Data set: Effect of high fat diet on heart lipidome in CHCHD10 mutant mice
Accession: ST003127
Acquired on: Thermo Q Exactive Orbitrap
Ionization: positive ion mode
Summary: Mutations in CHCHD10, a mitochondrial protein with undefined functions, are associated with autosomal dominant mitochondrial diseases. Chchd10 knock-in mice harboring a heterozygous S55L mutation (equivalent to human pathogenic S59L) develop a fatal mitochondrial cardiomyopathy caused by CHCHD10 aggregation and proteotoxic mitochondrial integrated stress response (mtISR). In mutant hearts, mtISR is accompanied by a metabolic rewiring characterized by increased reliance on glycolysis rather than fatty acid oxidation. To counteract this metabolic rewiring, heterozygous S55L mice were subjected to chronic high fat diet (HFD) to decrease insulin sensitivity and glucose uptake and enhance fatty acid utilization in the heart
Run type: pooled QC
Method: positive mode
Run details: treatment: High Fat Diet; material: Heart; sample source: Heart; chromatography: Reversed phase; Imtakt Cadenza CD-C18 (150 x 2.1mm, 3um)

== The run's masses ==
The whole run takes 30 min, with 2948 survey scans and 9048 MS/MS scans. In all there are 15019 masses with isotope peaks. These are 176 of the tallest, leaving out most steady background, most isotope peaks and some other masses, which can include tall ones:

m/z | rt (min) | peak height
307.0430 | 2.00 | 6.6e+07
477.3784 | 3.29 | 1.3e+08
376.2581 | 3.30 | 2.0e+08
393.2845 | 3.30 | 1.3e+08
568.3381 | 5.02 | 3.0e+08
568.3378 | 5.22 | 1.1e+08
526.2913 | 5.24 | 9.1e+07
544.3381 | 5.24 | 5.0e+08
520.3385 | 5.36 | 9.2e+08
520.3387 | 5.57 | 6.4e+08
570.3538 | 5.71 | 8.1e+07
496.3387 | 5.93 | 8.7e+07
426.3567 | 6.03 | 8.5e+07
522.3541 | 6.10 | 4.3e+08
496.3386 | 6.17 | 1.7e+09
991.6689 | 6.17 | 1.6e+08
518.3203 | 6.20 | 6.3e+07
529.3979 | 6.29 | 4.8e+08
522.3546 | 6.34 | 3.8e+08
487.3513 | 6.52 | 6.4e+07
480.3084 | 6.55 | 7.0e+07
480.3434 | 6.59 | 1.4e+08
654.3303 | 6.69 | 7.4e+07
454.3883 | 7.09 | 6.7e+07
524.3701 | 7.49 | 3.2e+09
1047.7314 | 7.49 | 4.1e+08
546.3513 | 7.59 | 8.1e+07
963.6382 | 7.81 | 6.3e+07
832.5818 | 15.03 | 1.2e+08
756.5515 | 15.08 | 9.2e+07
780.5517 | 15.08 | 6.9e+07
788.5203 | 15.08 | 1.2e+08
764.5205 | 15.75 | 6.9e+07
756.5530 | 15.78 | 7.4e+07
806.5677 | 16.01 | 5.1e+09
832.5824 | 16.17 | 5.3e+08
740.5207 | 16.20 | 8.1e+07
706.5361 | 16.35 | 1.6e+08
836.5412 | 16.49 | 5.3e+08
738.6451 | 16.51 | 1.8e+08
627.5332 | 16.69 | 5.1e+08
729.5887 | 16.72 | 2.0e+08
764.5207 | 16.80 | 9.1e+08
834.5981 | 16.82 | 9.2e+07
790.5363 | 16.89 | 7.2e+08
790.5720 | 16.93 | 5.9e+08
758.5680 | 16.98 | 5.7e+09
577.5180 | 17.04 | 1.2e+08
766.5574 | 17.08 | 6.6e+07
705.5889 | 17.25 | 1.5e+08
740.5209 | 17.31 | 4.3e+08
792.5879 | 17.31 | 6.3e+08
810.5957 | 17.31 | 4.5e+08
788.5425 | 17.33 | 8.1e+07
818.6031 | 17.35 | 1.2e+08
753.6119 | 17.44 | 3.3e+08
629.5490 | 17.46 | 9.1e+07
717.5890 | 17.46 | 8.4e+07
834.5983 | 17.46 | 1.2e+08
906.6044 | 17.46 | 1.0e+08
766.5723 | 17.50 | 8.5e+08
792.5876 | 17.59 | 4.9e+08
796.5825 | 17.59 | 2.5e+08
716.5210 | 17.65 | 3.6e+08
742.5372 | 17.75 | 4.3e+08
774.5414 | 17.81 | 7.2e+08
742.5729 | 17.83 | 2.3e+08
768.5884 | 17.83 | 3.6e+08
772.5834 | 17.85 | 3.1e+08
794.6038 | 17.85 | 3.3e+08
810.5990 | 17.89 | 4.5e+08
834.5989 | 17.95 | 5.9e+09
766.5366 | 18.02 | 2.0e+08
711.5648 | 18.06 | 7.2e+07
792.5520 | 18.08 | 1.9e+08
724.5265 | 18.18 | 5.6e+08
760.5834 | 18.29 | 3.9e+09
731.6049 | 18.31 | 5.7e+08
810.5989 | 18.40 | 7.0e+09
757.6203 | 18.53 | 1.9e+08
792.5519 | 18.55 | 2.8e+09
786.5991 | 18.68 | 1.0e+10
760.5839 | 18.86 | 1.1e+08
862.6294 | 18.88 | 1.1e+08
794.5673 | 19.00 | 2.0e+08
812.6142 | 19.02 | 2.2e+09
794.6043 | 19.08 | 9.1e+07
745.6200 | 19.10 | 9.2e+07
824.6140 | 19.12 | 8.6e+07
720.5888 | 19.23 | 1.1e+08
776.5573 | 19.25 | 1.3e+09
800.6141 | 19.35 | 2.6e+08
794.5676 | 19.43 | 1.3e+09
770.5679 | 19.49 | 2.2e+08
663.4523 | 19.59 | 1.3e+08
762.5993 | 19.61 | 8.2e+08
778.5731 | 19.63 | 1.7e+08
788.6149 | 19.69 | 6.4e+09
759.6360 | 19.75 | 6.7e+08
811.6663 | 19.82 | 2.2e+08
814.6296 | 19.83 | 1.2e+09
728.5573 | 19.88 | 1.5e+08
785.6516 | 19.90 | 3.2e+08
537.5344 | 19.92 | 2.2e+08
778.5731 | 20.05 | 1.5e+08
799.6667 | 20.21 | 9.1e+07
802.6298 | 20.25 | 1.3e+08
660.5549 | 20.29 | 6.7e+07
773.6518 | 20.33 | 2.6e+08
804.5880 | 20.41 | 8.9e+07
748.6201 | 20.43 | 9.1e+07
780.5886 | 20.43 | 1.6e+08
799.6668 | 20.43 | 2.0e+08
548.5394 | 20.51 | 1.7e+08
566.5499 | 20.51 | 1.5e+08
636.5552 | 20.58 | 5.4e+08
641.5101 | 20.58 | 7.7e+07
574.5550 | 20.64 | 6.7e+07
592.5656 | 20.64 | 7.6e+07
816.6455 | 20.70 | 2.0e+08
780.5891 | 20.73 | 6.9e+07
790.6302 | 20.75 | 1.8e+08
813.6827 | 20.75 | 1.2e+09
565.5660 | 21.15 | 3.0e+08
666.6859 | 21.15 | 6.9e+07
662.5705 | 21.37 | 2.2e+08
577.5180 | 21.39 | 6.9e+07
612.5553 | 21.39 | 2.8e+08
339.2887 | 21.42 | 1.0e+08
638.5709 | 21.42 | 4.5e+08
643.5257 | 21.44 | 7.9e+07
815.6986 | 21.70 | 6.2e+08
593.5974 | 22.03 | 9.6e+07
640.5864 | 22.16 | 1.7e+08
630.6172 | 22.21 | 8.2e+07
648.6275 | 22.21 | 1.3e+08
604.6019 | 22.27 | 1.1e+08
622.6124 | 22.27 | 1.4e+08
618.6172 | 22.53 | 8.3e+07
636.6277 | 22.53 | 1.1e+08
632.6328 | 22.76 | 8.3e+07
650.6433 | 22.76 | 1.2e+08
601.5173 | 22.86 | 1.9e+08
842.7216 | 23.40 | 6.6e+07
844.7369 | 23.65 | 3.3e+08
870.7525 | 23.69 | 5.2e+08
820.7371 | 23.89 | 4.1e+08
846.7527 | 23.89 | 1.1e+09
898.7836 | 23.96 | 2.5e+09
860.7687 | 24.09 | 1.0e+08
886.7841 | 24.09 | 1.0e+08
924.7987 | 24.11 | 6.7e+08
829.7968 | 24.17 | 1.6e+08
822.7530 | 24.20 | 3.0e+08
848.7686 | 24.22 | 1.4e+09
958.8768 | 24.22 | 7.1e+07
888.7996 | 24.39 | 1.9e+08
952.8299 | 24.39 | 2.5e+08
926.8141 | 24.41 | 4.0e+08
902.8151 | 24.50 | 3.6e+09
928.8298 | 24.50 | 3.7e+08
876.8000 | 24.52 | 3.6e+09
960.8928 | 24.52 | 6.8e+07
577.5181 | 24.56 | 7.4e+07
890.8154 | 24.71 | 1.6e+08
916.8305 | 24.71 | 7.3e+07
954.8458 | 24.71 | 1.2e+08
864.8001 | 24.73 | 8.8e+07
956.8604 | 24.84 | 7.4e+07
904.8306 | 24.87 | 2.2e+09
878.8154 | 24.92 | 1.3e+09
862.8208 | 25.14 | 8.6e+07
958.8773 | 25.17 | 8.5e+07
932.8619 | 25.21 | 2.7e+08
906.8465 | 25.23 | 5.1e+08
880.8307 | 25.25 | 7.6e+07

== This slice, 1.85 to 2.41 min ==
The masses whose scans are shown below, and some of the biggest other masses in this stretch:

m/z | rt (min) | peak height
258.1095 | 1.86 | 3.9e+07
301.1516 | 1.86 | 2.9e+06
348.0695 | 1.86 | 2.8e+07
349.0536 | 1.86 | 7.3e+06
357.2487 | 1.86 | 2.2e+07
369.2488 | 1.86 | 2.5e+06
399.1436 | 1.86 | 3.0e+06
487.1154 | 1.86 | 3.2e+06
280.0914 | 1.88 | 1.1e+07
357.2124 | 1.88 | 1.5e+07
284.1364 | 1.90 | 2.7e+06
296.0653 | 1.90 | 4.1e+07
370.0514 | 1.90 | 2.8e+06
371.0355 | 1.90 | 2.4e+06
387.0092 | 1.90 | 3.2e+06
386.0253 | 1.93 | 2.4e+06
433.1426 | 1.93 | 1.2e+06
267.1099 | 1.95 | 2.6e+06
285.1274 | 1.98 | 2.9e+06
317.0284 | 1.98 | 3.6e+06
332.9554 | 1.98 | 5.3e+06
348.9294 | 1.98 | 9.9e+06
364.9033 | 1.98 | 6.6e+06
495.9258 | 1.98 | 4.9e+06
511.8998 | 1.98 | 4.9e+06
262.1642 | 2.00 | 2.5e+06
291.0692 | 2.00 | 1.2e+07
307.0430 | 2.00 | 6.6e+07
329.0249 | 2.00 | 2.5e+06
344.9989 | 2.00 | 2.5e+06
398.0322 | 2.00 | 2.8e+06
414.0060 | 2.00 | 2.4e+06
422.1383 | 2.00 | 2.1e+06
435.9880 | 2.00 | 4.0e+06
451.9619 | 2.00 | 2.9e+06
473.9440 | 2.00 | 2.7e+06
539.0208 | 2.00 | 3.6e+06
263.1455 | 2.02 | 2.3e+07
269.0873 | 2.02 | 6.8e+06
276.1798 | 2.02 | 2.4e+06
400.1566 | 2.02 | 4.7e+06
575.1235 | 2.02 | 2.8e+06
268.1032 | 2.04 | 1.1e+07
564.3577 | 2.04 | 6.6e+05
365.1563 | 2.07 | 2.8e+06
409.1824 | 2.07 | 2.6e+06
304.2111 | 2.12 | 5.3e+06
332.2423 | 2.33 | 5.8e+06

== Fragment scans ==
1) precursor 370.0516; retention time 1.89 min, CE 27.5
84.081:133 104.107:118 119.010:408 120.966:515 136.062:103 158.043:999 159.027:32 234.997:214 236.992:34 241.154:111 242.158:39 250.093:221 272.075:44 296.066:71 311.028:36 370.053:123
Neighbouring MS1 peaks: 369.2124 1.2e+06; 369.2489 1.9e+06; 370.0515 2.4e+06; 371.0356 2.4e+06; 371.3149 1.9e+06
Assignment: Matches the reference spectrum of adenosine 5'-monophosphate. Formula C10H14N5O7P, ion [M+Na]+, structure Nc1ncnc2c1ncn2C1OC(COP(=O)(O)O)C(O)C1O. Class: Purine nucleotides.
Annotated peaks:
  370.053 C10H14N5NaO7P+ precursor
  234.997 C5H9NaO7P+
  158.043 C5H5N5Na+
  136.062 C5H6N5+ protonated adenine
  119.010 C5H4NaO2+

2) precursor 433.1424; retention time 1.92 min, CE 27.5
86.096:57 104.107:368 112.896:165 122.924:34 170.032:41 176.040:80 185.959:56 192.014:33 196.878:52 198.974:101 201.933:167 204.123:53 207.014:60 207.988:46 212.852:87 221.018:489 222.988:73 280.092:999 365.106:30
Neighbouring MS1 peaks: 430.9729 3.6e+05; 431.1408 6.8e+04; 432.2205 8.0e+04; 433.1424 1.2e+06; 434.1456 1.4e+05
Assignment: Small ions: 104.107 C5H14NO+, 86.096 C5H12N+. Possible markers: 104.107 (choline). Formula: undetermined. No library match.

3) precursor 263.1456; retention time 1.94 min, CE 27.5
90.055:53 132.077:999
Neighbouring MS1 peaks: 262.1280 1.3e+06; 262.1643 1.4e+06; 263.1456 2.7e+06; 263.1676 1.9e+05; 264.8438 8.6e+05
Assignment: Ion formula C8H19N6O4+; adduct and structure open. A better scan would help confirm this.
Annotated peaks:
  132.077 C4H10N3O2+
  90.055 C3H8NO2+

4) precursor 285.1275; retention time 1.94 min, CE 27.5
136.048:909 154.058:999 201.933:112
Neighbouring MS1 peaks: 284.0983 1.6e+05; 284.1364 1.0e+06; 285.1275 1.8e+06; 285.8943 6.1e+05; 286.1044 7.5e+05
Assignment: Ion formula C8H18N6NaO4+; adduct and structure open. Another ion of the same compound would help confirm this.
Annotated peaks:
  154.058 C4H9N3NaO2+
  136.048 C4H7N3NaO+

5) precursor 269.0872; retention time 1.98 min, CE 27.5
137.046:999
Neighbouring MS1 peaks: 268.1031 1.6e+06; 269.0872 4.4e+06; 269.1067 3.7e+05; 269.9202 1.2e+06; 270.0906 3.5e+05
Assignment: [M+H]+ of C10H12N4O5: Inosine, O=c1nc[nH]c2c1ncn2C1OC(CO)C(O)C1O. Class: Purine nucleosides.
Structure candidates for C10H12N4O5 [M+H]+, most likely first:
  Inosine, O=c1nc[nH]c2c1ncn2C1OC(CO)C(O)C1O 91%
  not listed 9%
Annotated peaks:
  137.046 C5H5N4O+ from *n1cnc2c(=O)nc[nH]c21

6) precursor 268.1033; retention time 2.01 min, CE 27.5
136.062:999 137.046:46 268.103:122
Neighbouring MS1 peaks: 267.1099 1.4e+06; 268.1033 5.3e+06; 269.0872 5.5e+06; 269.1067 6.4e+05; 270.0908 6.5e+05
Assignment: Ion formula C10H14N5O4+; adduct and structure open.
Structure candidates for C10H13N5O4 [M+H]+, most likely first:
  Adenosine, Nc1ncnc2c1ncn2C1OC(CO)C(O)C1O 34%
  not listed 66%
Annotated peaks:
  268.103 C10H14N5O4+ precursor
  137.046 C5H5N4O+
  136.062 C5H6N5+

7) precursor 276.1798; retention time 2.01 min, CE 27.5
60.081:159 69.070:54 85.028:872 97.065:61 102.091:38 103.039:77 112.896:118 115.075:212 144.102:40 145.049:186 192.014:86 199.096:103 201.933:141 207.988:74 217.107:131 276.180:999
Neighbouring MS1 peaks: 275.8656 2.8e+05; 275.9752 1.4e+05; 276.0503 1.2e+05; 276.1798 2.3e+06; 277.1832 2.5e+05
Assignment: Level 3: CAR 6:0;O | C13H25NO5 | [M+H]+. Only the carbons, unsaturation and extra oxygens of the chain are known.
Annotated peaks:
  276.180 C13H26NO5+ precursor
  217.107 C10H17O5+
  199.096 C10H15O4+
  145.049 C6H9O4+
  144.102 C7H14NO2+
  115.075 C6H11O2+
  103.039 C4H7O3+
  102.091 C5H12NO+
  97.065 C6H9O+
  85.028 C4H5O2+
  69.070 C5H9+
  60.081 C3H10N+

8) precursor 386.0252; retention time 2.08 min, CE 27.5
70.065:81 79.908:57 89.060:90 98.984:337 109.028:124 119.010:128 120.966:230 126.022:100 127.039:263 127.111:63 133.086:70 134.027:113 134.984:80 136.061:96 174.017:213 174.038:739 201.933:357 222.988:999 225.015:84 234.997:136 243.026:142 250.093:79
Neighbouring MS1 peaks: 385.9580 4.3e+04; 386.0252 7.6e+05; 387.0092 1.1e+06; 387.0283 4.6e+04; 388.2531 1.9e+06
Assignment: Elutes with scan 1, and the two masses fit one molecule, C10H14N5O7P, as [M+Na]+ there and [M+K]+ here. That would make the ion C10H14KN5O7P+.
Annotated peaks:
  136.061 C5H6N5+
  133.086 C6H13O3+
  127.039 C6H7O3+
  109.028 C6H5O2+
  89.060 C4H9O2+
  70.065 C4H8N+

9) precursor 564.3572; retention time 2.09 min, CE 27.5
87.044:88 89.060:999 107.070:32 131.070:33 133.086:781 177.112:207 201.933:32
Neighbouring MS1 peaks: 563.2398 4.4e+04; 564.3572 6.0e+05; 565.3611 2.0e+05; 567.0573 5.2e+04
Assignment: Formula C24H50O13, ion [M+NH4]+. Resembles dodecaethylene glycol (OCCOCCOCCOCCOCCOCCOCCOCCOCCOCCOCCOCCO) but not peak for peak; possibly an isomer. Compound class: Organic oxygen compounds / Organooxygen compounds.
Annotated peaks:
  177.112 C8H17O4+
  133.086 C6H13O3+
  131.070 C6H11O3+
  89.060 C4H9O2+
  87.044 C4H7O2+

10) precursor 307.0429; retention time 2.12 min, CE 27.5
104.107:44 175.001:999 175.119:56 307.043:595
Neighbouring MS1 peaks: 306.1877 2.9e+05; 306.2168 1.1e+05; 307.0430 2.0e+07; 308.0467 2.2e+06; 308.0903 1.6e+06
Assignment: Appears at about the same time as scan 5, and together they fit one molecule, C10H12N4O5, as [M+H]+ there and [M+K]+ here. Tentatively Inosine, O=c1nc[nH]c2c1ncn2C1OC(CO)C(O)C1O (C10H12N4O5, [M+K]+). Another ion of the same compound would help confirm this.
Annotated peaks:
  307.043 C10H12KN4O5+ precursor
  175.001 C5H4KN4O+

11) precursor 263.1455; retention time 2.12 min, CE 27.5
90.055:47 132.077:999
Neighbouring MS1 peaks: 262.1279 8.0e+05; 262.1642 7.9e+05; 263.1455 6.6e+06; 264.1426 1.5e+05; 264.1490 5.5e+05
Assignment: Ion formula C8H19N6O4+; adduct and structure open. Class: Carboxylic acids and derivatives.
Annotated peaks:
  132.077 C4H10N3O2+
  90.055 C3H8NO2+

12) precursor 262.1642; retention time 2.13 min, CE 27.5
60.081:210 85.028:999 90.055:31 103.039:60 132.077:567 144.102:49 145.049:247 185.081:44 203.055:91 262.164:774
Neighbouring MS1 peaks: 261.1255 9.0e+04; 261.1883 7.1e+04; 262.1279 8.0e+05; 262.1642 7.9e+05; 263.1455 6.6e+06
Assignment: Tentatively the lipid CAR 5:0;O (C12H23NO5, [M+H]+). The spectrum may be mixed.
Annotated peaks:
  262.164 C12H24NO5+ precursor
  185.081 C9H13O4+
  145.049 C6H9O4+
  144.102 C7H14NO2+
  103.039 C4H7O3+
  85.028 C4H5O2+
  60.081 C3H10N+

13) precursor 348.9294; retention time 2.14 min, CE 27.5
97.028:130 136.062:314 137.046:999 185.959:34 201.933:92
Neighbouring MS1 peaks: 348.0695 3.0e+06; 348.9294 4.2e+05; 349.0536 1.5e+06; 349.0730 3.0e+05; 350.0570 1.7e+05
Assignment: Small ions: 137.046 C5H5N4O+, 136.062 C5H6N5+, 97.028 C5H5O2+. Possible markers: 136.062 (protonated adenine). Formula: undetermined. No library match. The spectrum may be mixed.

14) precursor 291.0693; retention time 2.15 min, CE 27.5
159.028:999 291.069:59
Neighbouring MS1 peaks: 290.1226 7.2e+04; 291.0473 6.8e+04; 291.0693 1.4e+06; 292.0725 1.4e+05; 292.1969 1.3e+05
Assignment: Appears at about the same time as scan 5, and together they fit one molecule, C10H12N4O5, as [M+H]+ there and [M+Na]+ here. Tentatively Inosine, O=c1nc[nH]c2c1ncn2C1OC(CO)C(O)C1O (C10H12N4O5, [M+Na]+). Class: Purine nucleosides. A better scan would help confirm this.
Structure candidates for C10H12N4O5 [M+Na]+, most likely first:
  Inosine, O=c1nc[nH]c2c1ncn2C1OC(CO)C(O)C1O 69%
  Allopurinol riboside, OCC1OC(n2ncc3c(O)ncnc32)C(O)C1O 4%
  not listed 27%
Annotated peaks:
  291.069 C10H12N4NaO5+ precursor
  159.028 C5H4N4NaO+

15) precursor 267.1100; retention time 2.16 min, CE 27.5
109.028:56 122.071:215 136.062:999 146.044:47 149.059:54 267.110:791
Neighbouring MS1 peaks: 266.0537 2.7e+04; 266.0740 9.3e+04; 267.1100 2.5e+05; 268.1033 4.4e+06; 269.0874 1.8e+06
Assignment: Small ions: 136.062 C5H6N5+, 122.071 C6H8N3+, 109.028 C6H5O2+. Possible markers: 136.062 (protonated adenine). Formula: undetermined. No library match.

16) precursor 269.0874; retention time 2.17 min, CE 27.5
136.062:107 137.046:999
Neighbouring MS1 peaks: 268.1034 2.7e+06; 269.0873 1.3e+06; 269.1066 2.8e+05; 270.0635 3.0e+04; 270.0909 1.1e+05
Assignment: [M+H]+ of C10H12N4O5; probably Inosine, O=c1nc[nH]c2c1ncn2C1OC(CO)C(O)C1O or a near isomer. Class: Purine nucleosides.
Structure candidates for C10H12N4O5 [M+H]+, most likely first:
  Inosine, O=c1nc[nH]c2c1ncn2C1OC(CO)C(O)C1O 37%
  Allopurinol riboside, OCC1OC(n2ncc3c(O)ncnc32)C(O)C1O 8%
  not listed 55%
Annotated peaks:
  137.046 C5H5N4O+

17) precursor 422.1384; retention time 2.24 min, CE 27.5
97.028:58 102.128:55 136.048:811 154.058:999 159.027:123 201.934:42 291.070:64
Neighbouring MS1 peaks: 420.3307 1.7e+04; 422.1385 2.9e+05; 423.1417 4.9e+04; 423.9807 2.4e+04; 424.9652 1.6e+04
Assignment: Small ions: 102.128 C6H16N+, 97.028 C5H5O2+. Formula: undetermined. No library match.

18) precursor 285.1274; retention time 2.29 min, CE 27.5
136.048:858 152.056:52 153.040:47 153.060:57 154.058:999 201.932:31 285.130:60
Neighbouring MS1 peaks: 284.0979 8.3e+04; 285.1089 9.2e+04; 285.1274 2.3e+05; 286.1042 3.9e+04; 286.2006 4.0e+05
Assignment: Ion formula C8H18N6NaO4+; adduct and structure open. Another ion of the same compound would help confirm this.
Annotated peaks:
  285.130 C8H18N6NaO4+ precursor
  154.058 C4H9N3NaO2+
  153.040 C5H5N4O2+
  152.056 C5H6N5O+
  136.048 C4H7N3NaO+

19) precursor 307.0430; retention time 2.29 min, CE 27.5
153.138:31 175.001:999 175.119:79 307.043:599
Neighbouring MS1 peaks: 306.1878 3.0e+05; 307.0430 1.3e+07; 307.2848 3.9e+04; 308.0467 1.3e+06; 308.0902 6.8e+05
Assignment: This mass peaks at the same time as that of scan 5, and together they fit one molecule, C10H12N4O5, as [M+H]+ there and [M+K]+ here. Tentatively Inosine, O=c1nc[nH]c2c1ncn2C1OC(CO)C(O)C1O (C10H12N4O5, [M+K]+). Another ion of the same compound would help confirm this.
Annotated peaks:
  307.043 C10H12KN4O5+ precursor
  175.001 C5H4KN4O+

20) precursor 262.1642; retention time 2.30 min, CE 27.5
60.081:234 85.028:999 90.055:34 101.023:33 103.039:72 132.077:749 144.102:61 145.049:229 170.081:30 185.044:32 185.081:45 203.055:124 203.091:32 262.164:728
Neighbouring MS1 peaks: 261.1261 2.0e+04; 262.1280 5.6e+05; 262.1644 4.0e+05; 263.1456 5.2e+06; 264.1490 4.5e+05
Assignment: Tentatively the lipid CAR 5:0;O (C12H23NO5, [M+H]+). The spectrum may be mixed.
Annotated peaks:
  262.164 C12H24NO5+ precursor
  185.081 C9H13O4+
  145.049 C6H9O4+
  144.102 C7H14NO2+
  103.039 C4H7O3+
  85.028 C4H5O2+
  60.081 C3H10N+

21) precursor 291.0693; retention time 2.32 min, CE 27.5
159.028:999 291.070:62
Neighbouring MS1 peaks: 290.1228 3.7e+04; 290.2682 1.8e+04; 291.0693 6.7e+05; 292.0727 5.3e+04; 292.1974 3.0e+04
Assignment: This mass peaks at the same time as that of scan 5, and the two masses fit one molecule, C10H12N4O5, as [M+H]+ there and [M+Na]+ here. That would make the ion C10H12N4NaO5+.
Structure candidates for C10H12N4O5 [M+Na]+, most likely first:
  Inosine, O=c1nc[nH]c2c1ncn2C1OC(CO)C(O)C1O 33%
  Allopurinol riboside, OCC1OC(n2ncc3c(O)ncnc32)C(O)C1O 4%
  not listed 63%
Annotated peaks:
  291.070 C10H12N4NaO5+ precursor
  159.028 C5H4N4NaO+

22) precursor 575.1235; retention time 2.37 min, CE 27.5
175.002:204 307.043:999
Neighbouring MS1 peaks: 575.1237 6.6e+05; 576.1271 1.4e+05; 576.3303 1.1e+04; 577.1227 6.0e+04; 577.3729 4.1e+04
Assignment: This mass peaks at the same time as that of scan 5, and the two masses fit one molecule, C10H12N4O5, as [M+H]+ there and [2M+K]+ here. Going by this scan only: Candidate ion formulas, none certain: C31H24N2NaO6S+, score 0.20. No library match.

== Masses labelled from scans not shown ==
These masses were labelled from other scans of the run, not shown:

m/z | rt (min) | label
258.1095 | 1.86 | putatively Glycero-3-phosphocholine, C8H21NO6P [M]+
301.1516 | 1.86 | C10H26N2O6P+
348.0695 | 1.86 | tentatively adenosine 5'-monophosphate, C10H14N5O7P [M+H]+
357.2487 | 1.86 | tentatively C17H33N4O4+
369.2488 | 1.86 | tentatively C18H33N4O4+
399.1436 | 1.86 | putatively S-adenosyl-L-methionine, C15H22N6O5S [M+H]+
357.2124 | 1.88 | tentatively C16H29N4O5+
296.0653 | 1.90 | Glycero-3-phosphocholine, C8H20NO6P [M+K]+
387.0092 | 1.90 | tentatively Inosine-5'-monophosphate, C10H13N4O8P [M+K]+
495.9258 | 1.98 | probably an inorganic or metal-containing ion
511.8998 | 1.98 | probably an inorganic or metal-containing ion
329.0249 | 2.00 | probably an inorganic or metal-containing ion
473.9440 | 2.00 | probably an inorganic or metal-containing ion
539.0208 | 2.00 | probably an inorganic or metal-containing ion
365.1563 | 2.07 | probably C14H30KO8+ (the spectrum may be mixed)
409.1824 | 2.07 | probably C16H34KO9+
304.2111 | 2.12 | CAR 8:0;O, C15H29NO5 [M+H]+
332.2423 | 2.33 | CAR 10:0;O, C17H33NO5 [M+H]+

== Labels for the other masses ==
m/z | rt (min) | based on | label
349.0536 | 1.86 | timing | probably [M+H]+ of the molecule that gives 387.0092 (tentatively Inosine-5'-monophosphate)
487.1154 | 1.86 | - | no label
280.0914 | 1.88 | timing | probably [M+Na]+ of the molecule that gives 296.0653 (Glycero-3-phosphocholine)
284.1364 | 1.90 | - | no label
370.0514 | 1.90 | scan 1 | putatively adenosine 5'-monophosphate, C10H14N5O7P [M+Na]+
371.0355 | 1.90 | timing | probably [M+Na]+ of the molecule that gives 387.0092 (tentatively Inosine-5'-monophosphate)
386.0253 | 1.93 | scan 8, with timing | probably [M+K]+ of the molecule that gives 370.0514 (putatively adenosine 5'-monophosphate)
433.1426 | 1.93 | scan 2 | no label
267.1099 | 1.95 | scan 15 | no label
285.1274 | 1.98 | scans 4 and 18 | probably C8H18N6NaO4+
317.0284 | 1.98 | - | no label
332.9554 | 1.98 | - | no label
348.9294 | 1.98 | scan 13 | no label
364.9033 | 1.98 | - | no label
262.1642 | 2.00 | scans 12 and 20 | tentatively CAR 5:0;O, C12H23NO5 [M+H]+ (the spectrum may be mixed)
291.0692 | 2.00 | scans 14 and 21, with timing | probably [M+Na]+ of the molecule that gives 269.0873 (Inosine)
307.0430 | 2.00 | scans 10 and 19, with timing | probably [M+K]+ of the molecule that gives 269.0873 (Inosine)
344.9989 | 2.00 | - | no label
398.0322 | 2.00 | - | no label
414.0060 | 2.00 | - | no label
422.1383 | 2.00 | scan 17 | no label
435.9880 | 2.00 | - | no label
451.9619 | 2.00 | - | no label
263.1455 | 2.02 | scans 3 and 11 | probably C8H19N6O4+
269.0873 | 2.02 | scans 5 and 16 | Inosine, C10H12N4O5 [M+H]+
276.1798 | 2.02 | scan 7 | CAR 6:0;O, C13H25NO5 [M+H]+
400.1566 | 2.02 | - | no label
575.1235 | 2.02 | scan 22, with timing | probably [2M+K]+ of the molecule that gives 269.0873 (Inosine)
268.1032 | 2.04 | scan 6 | C10H14N5O4+
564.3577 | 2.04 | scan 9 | tentatively dodecaethylene glycol or an isomer, C24H50O13 [M+NH4]+, usually a lab contaminant

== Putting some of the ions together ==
- At 1.90 min, 2 masses probably come from one molecule, putatively adenosine 5'-monophosphate (C10H14N5O7P): 370.0514 [M+Na]+ and 386.0253 [M+K]+.
- At 1.90 min, 2 masses probably come from one molecule, Glycero-3-phosphocholine (C8H20NO6P): 296.0653 [M+K]+ and 280.0914 [M+Na]+.
- At 1.90 min, 3 masses probably come from one molecule, tentatively Inosine-5'-monophosphate (C10H13N4O8P): 387.0092 [M+K]+, 349.0536 [M+H]+ and 371.0355 [M+Na]+.
- At 2.02 min, 4 masses probably come from one molecule, Inosine (C10H12N4O5): 269.0873 [M+H]+, 291.0692 [M+Na]+, 307.0430 [M+K]+ and 575.1235 [2M+K]+.